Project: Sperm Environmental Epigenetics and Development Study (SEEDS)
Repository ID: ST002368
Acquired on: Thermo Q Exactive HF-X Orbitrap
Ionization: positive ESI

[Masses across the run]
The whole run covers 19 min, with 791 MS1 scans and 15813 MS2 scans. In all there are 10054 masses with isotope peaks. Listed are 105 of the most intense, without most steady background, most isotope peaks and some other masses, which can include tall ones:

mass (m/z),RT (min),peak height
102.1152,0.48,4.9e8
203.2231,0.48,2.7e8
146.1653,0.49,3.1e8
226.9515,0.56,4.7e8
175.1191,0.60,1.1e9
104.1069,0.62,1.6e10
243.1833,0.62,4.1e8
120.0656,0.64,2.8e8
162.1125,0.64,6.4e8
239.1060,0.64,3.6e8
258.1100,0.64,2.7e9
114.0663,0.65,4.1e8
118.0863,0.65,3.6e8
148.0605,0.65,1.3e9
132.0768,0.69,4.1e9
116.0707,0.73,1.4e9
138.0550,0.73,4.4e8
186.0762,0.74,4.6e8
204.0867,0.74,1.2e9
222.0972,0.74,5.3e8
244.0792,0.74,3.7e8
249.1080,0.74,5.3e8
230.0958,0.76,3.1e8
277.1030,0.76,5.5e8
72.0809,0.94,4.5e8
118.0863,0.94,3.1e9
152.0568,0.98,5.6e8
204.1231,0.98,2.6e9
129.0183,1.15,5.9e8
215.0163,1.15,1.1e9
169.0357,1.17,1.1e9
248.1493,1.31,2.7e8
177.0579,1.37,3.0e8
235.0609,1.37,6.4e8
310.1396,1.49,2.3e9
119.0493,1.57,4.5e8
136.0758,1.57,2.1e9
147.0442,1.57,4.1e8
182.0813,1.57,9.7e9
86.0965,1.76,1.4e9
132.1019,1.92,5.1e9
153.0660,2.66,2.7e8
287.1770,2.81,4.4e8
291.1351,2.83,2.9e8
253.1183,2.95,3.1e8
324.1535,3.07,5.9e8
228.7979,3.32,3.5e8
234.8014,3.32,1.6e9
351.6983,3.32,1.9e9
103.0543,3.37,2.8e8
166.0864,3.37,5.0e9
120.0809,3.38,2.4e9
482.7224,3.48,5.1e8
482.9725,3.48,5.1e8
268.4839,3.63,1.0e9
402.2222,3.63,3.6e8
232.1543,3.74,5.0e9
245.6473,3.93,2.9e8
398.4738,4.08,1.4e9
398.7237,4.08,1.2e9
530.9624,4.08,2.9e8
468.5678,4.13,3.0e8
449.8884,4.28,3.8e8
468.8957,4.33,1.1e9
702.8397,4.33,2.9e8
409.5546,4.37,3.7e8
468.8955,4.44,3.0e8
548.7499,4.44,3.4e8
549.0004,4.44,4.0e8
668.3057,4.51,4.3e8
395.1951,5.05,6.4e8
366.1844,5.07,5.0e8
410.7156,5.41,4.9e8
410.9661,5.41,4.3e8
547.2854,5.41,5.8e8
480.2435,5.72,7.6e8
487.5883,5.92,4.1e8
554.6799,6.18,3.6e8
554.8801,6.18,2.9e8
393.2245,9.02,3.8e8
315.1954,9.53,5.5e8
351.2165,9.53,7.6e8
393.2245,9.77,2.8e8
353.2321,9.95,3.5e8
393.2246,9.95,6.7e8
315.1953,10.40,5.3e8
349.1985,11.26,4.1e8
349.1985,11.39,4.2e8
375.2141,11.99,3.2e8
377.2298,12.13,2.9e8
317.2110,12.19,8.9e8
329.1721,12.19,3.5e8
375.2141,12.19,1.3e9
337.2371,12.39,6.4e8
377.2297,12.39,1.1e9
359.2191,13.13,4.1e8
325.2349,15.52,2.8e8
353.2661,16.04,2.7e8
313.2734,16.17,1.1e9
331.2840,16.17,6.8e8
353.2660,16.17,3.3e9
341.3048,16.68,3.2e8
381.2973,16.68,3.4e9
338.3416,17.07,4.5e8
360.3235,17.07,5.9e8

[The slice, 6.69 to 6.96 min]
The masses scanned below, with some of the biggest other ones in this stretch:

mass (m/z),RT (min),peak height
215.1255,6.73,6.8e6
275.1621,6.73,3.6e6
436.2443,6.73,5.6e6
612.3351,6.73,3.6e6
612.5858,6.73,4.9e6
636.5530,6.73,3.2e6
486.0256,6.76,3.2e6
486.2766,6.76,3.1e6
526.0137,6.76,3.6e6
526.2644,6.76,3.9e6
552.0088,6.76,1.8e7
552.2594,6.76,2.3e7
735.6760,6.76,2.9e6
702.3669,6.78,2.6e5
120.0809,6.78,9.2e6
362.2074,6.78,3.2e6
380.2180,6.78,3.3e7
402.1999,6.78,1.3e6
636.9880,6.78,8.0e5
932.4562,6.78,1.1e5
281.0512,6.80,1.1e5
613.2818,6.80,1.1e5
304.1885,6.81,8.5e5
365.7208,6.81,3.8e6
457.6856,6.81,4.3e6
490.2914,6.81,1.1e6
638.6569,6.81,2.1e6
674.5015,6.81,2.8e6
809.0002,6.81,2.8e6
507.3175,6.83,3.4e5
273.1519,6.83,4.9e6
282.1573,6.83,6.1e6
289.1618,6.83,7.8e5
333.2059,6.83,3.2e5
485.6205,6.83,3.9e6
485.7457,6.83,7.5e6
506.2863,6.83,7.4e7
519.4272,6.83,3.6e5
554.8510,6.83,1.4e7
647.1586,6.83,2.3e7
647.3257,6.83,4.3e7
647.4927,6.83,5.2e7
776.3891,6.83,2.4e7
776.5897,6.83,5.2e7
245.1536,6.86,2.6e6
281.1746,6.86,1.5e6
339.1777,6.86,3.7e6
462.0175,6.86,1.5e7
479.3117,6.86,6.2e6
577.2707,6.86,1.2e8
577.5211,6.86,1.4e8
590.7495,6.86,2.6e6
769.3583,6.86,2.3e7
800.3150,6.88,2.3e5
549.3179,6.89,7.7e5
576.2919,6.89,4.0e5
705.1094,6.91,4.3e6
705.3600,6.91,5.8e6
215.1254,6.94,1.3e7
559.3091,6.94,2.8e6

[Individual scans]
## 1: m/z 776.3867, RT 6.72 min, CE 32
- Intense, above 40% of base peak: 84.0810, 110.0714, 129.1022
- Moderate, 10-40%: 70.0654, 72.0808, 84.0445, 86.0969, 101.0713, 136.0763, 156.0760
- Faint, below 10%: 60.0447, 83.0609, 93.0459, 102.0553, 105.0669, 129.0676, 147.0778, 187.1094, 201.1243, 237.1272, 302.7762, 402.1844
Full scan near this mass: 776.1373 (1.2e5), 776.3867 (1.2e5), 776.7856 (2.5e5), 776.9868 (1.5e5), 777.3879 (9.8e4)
Fragments with one fitting formula: 136.0763 C8H10NO+, 129.1022 C6H13N2O+, 110.0714 C5H8N3+, 102.0553 C4H8NO2+, 101.0713 C4H9N2O+, 86.0969 C5H12N+, 84.0810 C5H10N+, 84.0445 C4H6NO+, 83.0609 C4H7N2+, 72.0808 C4H10N+, 70.0654 C4H8N+, 60.0447 C2H6NO+. Often a marker: 110.0714 (histidine immonium), 86.0969 (leucine or isoleucine immonium), 84.0810 (lysine or pipecolate immonium); isomers are possible. The spectrum may be mixed.

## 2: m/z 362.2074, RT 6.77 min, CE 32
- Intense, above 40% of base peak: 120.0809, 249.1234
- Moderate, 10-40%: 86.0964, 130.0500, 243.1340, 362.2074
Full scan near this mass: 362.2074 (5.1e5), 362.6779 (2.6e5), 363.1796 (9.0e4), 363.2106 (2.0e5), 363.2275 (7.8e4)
Ion formula probably C19H28N3O4+.
Peaks:
86.0964 C5H12N+
120.0809 C8H10N+
130.0500 C5H8NO3+
243.1340 C11H19N2O4+
249.1234 C13H17N2O3+
362.2074 precursor

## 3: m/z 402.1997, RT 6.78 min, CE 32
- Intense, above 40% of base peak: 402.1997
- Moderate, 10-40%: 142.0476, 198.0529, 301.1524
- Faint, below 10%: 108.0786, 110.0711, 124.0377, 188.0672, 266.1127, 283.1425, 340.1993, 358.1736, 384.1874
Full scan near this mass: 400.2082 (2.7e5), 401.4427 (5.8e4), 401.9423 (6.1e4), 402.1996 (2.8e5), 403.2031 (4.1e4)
C19H29N3NaO5+; most likely C19H29N3O5 as [M+Na]+. No structure assigned. Class: Polypeptides.
Peaks:
108.0786 C5H11NNa+
110.0711 C5H8N3+
124.0377 C4H7NNaO2+
142.0476 C4H9NNaO3+
188.0672 C6H10N3O4+
198.0529 C10H9NNaO2+
283.1425 C15H20N2NaO2+
301.1524 C15H22N2NaO3+
340.1993 C18H27N3NaO2+ (loss of CH2O3)
358.1736 C17H25N3NaO4+ (loss of C2H4O)
402.1997 precursor
Chance of each structure for C19H29N3O5 [M+Na]+:
Leu-Phe-Thr, CC(C)CC(N)C(=O)NC(Cc1ccccc1)C(=O)NC(C(=O)O)C(C)O (0.07)
Ile-Phe-Thr, CCC(C)C(N)C(=O)NC(Cc1ccccc1)C(=O)NC(C(=O)O)C(C)O (0.04)
other (0.89)

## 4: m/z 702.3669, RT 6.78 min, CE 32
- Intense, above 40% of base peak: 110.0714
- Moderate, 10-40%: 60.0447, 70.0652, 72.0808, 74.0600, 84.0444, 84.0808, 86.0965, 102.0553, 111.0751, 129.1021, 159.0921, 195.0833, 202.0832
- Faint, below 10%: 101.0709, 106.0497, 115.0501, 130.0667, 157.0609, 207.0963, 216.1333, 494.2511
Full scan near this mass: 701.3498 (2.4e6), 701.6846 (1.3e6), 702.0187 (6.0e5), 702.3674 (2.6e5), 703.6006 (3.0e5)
Ion formula probably C30H52N7O12+. This ion alone may not settle the call. The spectrum may be mixed.
Peaks:
60.0447 C2H6NO+
70.0652 C4H8N+
72.0808 C4H10N+
74.0600 C3H8NO+
84.0444 C4H6NO+
84.0808 C5H10N+
86.0965 C5H12N+
101.0709 C4H9N2O+
102.0553 C4H8NO2+
106.0497 C3H8NO3+
110.0714 C5H8N3+
115.0501 C4H7N2O2+
129.1021 C6H13N2O+
157.0609 C6H9N2O3+
159.0921 C10H11N2+
494.2511 C24H36N3O8+

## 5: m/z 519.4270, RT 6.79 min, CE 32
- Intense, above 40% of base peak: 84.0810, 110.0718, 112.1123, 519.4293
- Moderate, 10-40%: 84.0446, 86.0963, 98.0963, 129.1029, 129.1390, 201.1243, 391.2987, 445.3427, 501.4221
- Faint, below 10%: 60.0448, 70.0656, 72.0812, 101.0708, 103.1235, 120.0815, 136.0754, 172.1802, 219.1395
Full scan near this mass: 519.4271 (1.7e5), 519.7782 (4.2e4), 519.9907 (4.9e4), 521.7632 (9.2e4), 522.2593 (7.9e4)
Ranked ion formulas (unconfirmed): C30H55N4O3+, score 0.35. Fragments with one fitting formula: 136.0754 C8H10NO+, 129.1390 C7H17N2+, 129.1029 C6H13N2O+, 120.0815 C8H10N+, 112.1123 C7H14N+, 110.0718 C5H8N3+, 103.1235 C5H15N2+, 101.0708 C4H9N2O+, 98.0963 C6H12N+, 86.0963 C5H12N+, 84.0810 C5H10N+, 84.0446 C4H6NO+, 72.0812 C4H10N+, 70.0656 C4H8N+, 60.0448 C2H6NO+. Often a marker: 110.0718 (histidine immonium), 86.0963 (leucine or isoleucine immonium), 84.0810 (lysine or pipecolate immonium); isomers are possible.

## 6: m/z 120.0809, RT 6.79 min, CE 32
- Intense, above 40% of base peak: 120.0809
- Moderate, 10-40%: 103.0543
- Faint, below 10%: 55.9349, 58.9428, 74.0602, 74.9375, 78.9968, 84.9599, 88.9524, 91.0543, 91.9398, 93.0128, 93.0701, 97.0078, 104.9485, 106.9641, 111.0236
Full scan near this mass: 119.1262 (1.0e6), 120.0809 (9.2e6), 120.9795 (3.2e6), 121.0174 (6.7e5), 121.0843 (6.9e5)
Composition C8H10N+; not identified further. Possibly formed in the source.
Peaks:
91.0543 C7H7+ (loss of CH3N)
93.0701 C7H9+ (loss of HCN)
103.0543 C8H7+ (loss of NH3)
120.0809 precursor

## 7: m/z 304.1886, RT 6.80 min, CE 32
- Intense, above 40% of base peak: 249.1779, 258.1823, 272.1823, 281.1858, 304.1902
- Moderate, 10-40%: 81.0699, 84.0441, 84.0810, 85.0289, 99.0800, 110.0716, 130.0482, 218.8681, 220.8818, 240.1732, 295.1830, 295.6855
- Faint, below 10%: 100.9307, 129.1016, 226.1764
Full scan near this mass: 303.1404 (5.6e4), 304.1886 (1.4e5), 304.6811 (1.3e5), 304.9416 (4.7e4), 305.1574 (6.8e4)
Neutral losses: CH2O2 to 258.1823. Fragments with one fitting formula: 110.0716 C5H8N3+, 85.0289 C4H5O2+, 84.0810 C5H10N+, 84.0441 C4H6NO+, 81.0699 C6H9+. Often a marker: 110.0716 (histidine immonium); isomers are possible. The spectrum may be mixed.

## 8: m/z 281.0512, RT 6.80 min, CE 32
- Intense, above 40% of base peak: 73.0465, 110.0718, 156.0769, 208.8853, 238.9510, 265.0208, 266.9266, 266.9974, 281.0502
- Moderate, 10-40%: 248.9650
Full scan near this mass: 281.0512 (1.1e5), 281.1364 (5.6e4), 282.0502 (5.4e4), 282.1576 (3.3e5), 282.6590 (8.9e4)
Reads as siloxane background ion. The spectrum may be mixed.

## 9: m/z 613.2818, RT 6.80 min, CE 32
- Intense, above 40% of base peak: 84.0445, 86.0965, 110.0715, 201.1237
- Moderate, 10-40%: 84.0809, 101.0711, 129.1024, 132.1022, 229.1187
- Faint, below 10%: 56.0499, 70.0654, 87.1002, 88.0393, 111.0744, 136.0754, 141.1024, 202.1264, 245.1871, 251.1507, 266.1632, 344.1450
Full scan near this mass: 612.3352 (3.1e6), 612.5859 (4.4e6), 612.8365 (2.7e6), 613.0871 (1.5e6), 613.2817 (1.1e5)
Fragments with one fitting formula: 132.1022 C6H14NO2+, 129.1024 C6H13N2O+, 110.0715 C5H8N3+, 101.0711 C4H9N2O+, 86.0965 C5H12N+, 84.0809 C5H10N+, 84.0445 C4H6NO+, 70.0654 C4H8N+. Often a marker: 110.0715 (histidine immonium), 86.0965 (leucine or isoleucine immonium), 84.0445 (glutamate or glutamine fragment); isomers are possible. The spectrum may be mixed.

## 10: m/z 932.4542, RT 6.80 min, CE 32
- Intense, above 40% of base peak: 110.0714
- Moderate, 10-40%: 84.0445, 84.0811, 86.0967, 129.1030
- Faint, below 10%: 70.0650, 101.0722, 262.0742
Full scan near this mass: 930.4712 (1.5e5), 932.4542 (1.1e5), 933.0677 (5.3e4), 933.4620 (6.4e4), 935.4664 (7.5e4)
Fragments with one fitting formula: 110.0714 C5H8N3+, 86.0967 C5H12N+, 84.0811 C5H10N+, 84.0445 C4H6NO+, 70.0650 C4H8N+. Often a marker: 110.0714 (histidine immonium), 86.0967 (leucine or isoleucine immonium), 84.0811 (lysine or pipecolate immonium); isomers are possible.

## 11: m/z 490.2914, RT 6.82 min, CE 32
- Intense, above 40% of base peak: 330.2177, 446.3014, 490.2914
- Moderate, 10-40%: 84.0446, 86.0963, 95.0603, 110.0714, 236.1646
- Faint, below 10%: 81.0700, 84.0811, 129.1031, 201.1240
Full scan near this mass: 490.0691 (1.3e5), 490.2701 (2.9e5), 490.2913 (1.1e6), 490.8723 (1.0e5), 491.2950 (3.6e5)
Composition C26H40N3O6+; not identified further. Possibly formed in the source.
Peaks:
81.0700 C6H9+
84.0446 C4H6NO+
84.0811 C5H10N+
86.0963 C5H12N+
95.0603 C5H7N2+
110.0714 C5H8N3+
129.1031 C6H13N2O+
201.1240 C9H17N2O3+
236.1646 C14H22NO2+
330.2177 C19H28N3O2+
446.3014 C25H40N3O4+ (loss of CO2)
490.2914 precursor

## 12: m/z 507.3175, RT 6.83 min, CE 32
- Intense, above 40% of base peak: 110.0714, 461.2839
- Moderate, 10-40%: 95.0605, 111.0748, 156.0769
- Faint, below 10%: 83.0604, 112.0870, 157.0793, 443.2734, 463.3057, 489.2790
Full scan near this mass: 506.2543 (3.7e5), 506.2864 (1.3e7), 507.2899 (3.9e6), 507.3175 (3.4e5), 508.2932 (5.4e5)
Ion formula probably C26H43N4O6+. This ion alone may not settle the call. The spectrum may be mixed.
Peaks:
83.0604 C4H7N2+
95.0605 C5H7N2+
110.0714 C5H8N3+
112.0870 C5H10N3+
156.0769 C6H10N3O2+

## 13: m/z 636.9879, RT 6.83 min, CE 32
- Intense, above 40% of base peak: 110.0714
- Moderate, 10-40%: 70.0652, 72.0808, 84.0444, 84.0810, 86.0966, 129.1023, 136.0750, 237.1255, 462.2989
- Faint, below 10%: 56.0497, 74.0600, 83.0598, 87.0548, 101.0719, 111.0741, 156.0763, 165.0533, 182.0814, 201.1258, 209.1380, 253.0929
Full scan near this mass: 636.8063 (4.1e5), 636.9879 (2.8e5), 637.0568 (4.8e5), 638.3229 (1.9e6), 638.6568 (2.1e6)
Fragments with one fitting formula: 129.1023 C6H13N2O+, 110.0714 C5H8N3+, 86.0966 C5H12N+, 84.0810 C5H10N+, 84.0444 C4H6NO+, 74.0600 C3H8NO+, 72.0808 C4H10N+, 70.0652 C4H8N+. Often a marker: 110.0714 (histidine immonium), 84.0810 (lysine or pipecolate immonium), 84.0444 (glutamate or glutamine fragment); isomers are possible. The spectrum may be mixed.

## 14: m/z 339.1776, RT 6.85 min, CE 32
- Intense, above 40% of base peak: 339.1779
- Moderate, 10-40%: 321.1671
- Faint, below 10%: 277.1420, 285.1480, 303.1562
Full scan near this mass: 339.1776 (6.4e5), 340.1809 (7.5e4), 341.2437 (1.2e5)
Composition C16H28NaO6+; not identified further.
Peaks:
277.1420 C14H22NaO4+ (loss of C2H6O2)
321.1671 C16H26NaO5+ (loss of H2O)
339.1779 precursor
Chance of each structure for C16H28O6 [M+Na]+:
CC(O)CCCC(O)C=CC1C(O)CC(O)C1CCC(=O)O (0.20)
2,3,4,5-tetranor-thromboxane B1, CCCCCC(O)C=CC1OC(O)CC(O)C1CCC(=O)O (0.09)
other (0.71)

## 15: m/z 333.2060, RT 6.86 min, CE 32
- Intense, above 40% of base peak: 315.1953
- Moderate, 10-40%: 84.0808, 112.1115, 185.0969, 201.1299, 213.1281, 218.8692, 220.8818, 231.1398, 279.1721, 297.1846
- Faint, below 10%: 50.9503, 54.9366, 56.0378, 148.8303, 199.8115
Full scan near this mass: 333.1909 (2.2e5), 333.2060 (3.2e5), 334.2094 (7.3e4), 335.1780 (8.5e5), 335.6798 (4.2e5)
Neutral losses: H2O to 315.1953, 2 H2O to 297.1846. Fragments with one fitting formula: 84.0808 C5H10N+. Often a marker: 84.0808 (lysine or pipecolate immonium); isomers are possible.

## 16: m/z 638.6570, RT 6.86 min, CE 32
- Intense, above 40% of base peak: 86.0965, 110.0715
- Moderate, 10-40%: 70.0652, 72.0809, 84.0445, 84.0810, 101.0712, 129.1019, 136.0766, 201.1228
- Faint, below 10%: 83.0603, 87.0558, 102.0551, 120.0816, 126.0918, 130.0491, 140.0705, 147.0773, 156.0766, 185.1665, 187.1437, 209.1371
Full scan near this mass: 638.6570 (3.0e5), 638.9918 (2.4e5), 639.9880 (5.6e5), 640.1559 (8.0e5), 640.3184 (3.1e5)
Ranked ion formulas (unconfirmed): C40H84N3O2+, score 0.14. Fragments with one fitting formula: 156.0766 C6H10N3O2+, 140.0705 C7H10NO2+, 129.1019 C6H13N2O+, 126.0918 C7H12NO+, 110.0715 C5H8N3+, 102.0551 C4H8NO2+, 101.0712 C4H9N2O+, 87.0558 C3H7N2O+, 86.0965 C5H12N+, 84.0810 C5H10N+, 84.0445 C4H6NO+, 83.0603 C4H7N2+, 72.0809 C4H10N+, 70.0652 C4H8N+. Often a marker: 110.0715 (histidine immonium), 86.0965 (leucine or isoleucine immonium), 84.0810 (lysine or pipecolate immonium); isomers are possible. The spectrum may be mixed.

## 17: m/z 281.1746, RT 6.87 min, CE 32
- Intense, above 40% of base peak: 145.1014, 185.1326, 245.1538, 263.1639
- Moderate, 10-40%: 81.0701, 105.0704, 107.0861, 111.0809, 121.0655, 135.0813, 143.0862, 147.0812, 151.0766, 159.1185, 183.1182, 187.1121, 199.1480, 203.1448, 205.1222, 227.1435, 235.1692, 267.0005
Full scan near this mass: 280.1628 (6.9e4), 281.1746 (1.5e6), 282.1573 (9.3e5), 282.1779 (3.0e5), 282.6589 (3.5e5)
Composition C16H25O4+; not identified further.
Peaks:
81.0701 C6H9+
105.0704 C8H9+
107.0861 C8H11+
111.0809 C7H11O+
121.0655 C8H9O+
135.0813 C9H11O+
143.0862 C11H11+
145.1014 C11H13+
147.0812 C10H11O+
185.1326 C14H17+
187.1121 C13H15O+
199.1480 C15H19+
205.1222 C13H17O2+ (loss of C3H8O2)
227.1435 C16H19O+ (loss of 3 H2O)
235.1692 C15H23O2+ (loss of CH2O2)
245.1538 C16H21O2+ (loss of 2 H2O)
263.1639 C16H23O3+ (loss of H2O)

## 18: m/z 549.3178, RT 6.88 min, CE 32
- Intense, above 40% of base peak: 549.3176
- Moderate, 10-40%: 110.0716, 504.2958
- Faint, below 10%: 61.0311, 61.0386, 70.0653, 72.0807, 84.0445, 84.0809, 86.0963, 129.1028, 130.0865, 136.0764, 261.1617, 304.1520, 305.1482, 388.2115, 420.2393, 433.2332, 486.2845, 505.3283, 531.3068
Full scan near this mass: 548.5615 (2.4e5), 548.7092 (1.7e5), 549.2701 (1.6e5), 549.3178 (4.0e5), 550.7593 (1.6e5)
Neutral losses: CH3NO to 504.2958. Fragments with one fitting formula: 130.0865 C6H12NO2+, 129.1028 C6H13N2O+, 110.0716 C5H8N3+, 86.0963 C5H12N+, 84.0809 C5H10N+, 84.0445 C4H6NO+, 72.0807 C4H10N+, 70.0653 C4H8N+. Often a marker: 110.0716 (histidine immonium), 86.0963 (leucine or isoleucine immonium), 84.0809 (lysine or pipecolate immonium); isomers are possible. The spectrum may be mixed.

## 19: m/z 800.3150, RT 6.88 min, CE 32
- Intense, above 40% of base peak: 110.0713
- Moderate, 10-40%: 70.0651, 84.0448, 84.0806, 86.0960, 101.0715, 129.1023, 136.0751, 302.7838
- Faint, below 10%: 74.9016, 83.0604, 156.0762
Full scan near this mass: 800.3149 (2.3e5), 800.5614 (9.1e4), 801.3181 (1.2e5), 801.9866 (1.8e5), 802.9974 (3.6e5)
Fragments with one fitting formula: 129.1023 C6H13N2O+, 110.0713 C5H8N3+, 101.0715 C4H9N2O+, 86.0960 C5H12N+, 84.0806 C5H10N+, 84.0448 C4H6NO+, 83.0604 C4H7N2+, 70.0651 C4H8N+. Often a marker: 110.0713 (histidine immonium), 86.0960 (leucine or isoleucine immonium), 84.0806 (lysine or pipecolate immonium); isomers are possible.

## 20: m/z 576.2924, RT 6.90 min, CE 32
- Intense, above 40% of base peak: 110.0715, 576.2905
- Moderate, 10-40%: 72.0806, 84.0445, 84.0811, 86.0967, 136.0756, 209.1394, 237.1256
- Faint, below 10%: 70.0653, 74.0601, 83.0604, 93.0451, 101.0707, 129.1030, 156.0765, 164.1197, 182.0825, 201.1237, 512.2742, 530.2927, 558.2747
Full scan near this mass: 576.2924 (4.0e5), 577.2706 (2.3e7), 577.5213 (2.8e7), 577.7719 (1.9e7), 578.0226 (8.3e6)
Ranked ion formulas (unconfirmed): C29H42N3O9+, score 0.11. Fragments with one fitting formula: 156.0765 C6H10N3O2+, 136.0756 C8H10NO+, 129.1030 C6H13N2O+, 110.0715 C5H8N3+, 101.0707 C4H9N2O+, 86.0967 C5H12N+, 84.0811 C5H10N+, 84.0445 C4H6NO+, 83.0604 C4H7N2+, 74.0601 C3H8NO+, 72.0806 C4H10N+, 70.0653 C4H8N+. Often a marker: 136.0756 (tyrosine immonium), 110.0715 (histidine immonium), 86.0967 (leucine or isoleucine immonium); isomers are possible.

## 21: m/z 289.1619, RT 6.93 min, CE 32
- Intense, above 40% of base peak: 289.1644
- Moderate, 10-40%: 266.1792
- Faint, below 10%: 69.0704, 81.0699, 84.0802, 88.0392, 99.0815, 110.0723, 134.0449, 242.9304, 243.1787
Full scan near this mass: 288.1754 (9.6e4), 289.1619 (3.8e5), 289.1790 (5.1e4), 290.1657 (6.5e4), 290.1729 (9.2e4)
Fragments with one fitting formula: 88.0392 C3H6NO2+, 81.0699 C6H9+, 69.0704 C5H9+.

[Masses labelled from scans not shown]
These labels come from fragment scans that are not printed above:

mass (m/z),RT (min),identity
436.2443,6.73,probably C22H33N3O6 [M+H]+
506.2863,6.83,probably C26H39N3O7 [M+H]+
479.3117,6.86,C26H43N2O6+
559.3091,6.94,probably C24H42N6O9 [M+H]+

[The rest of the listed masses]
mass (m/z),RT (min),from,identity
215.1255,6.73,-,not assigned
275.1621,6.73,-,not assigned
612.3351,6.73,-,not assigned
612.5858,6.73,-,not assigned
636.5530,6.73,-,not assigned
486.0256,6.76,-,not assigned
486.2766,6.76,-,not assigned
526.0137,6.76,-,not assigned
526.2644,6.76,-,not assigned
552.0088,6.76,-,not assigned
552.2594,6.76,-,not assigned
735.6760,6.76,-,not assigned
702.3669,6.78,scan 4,tentatively C30H52N7O12+ (the spectrum may be mixed)
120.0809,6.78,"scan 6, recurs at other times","C8H10N+ (perhaps background, or a peak's tail)"
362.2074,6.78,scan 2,tentatively C19H28N3O4+
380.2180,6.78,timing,probably [M+H]+ of the molecule that gives 402.1999 (C19H29N3O5)
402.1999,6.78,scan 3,probably C19H29N3O5 [M+Na]+
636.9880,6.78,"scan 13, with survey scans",probably an isotope peak of 636.6540
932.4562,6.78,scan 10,not assigned
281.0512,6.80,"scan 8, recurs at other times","probably a siloxane background ion (perhaps background, or a peak's tail)"
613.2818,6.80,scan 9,not assigned
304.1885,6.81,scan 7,not assigned
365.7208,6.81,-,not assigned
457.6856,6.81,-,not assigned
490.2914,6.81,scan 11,probably C26H40N3O6+
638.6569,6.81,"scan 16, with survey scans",probably an isotope peak of 638.3229
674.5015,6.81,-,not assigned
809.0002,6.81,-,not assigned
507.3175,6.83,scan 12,tentatively C26H43N4O6+ (the spectrum may be mixed)
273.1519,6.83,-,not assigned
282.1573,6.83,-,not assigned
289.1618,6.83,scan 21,not assigned
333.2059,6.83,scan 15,not assigned
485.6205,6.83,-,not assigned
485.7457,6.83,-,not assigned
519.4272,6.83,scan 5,not assigned
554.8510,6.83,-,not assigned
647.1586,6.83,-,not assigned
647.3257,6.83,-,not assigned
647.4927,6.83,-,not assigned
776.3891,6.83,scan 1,not assigned
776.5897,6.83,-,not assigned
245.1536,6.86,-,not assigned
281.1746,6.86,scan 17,C16H25O4+
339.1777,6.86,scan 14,C16H28NaO6+
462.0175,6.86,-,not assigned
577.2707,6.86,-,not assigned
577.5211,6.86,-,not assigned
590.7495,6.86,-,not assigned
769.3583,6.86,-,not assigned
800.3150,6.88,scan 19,not assigned
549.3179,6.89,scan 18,not assigned
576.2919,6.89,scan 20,not assigned
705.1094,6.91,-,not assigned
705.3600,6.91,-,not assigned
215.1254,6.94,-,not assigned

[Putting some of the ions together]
- At 6.78 min, 2 masses probably come from one molecule, C19H29N3O5: 402.1999 [M+Na]+ and 380.2180 [M+H]+.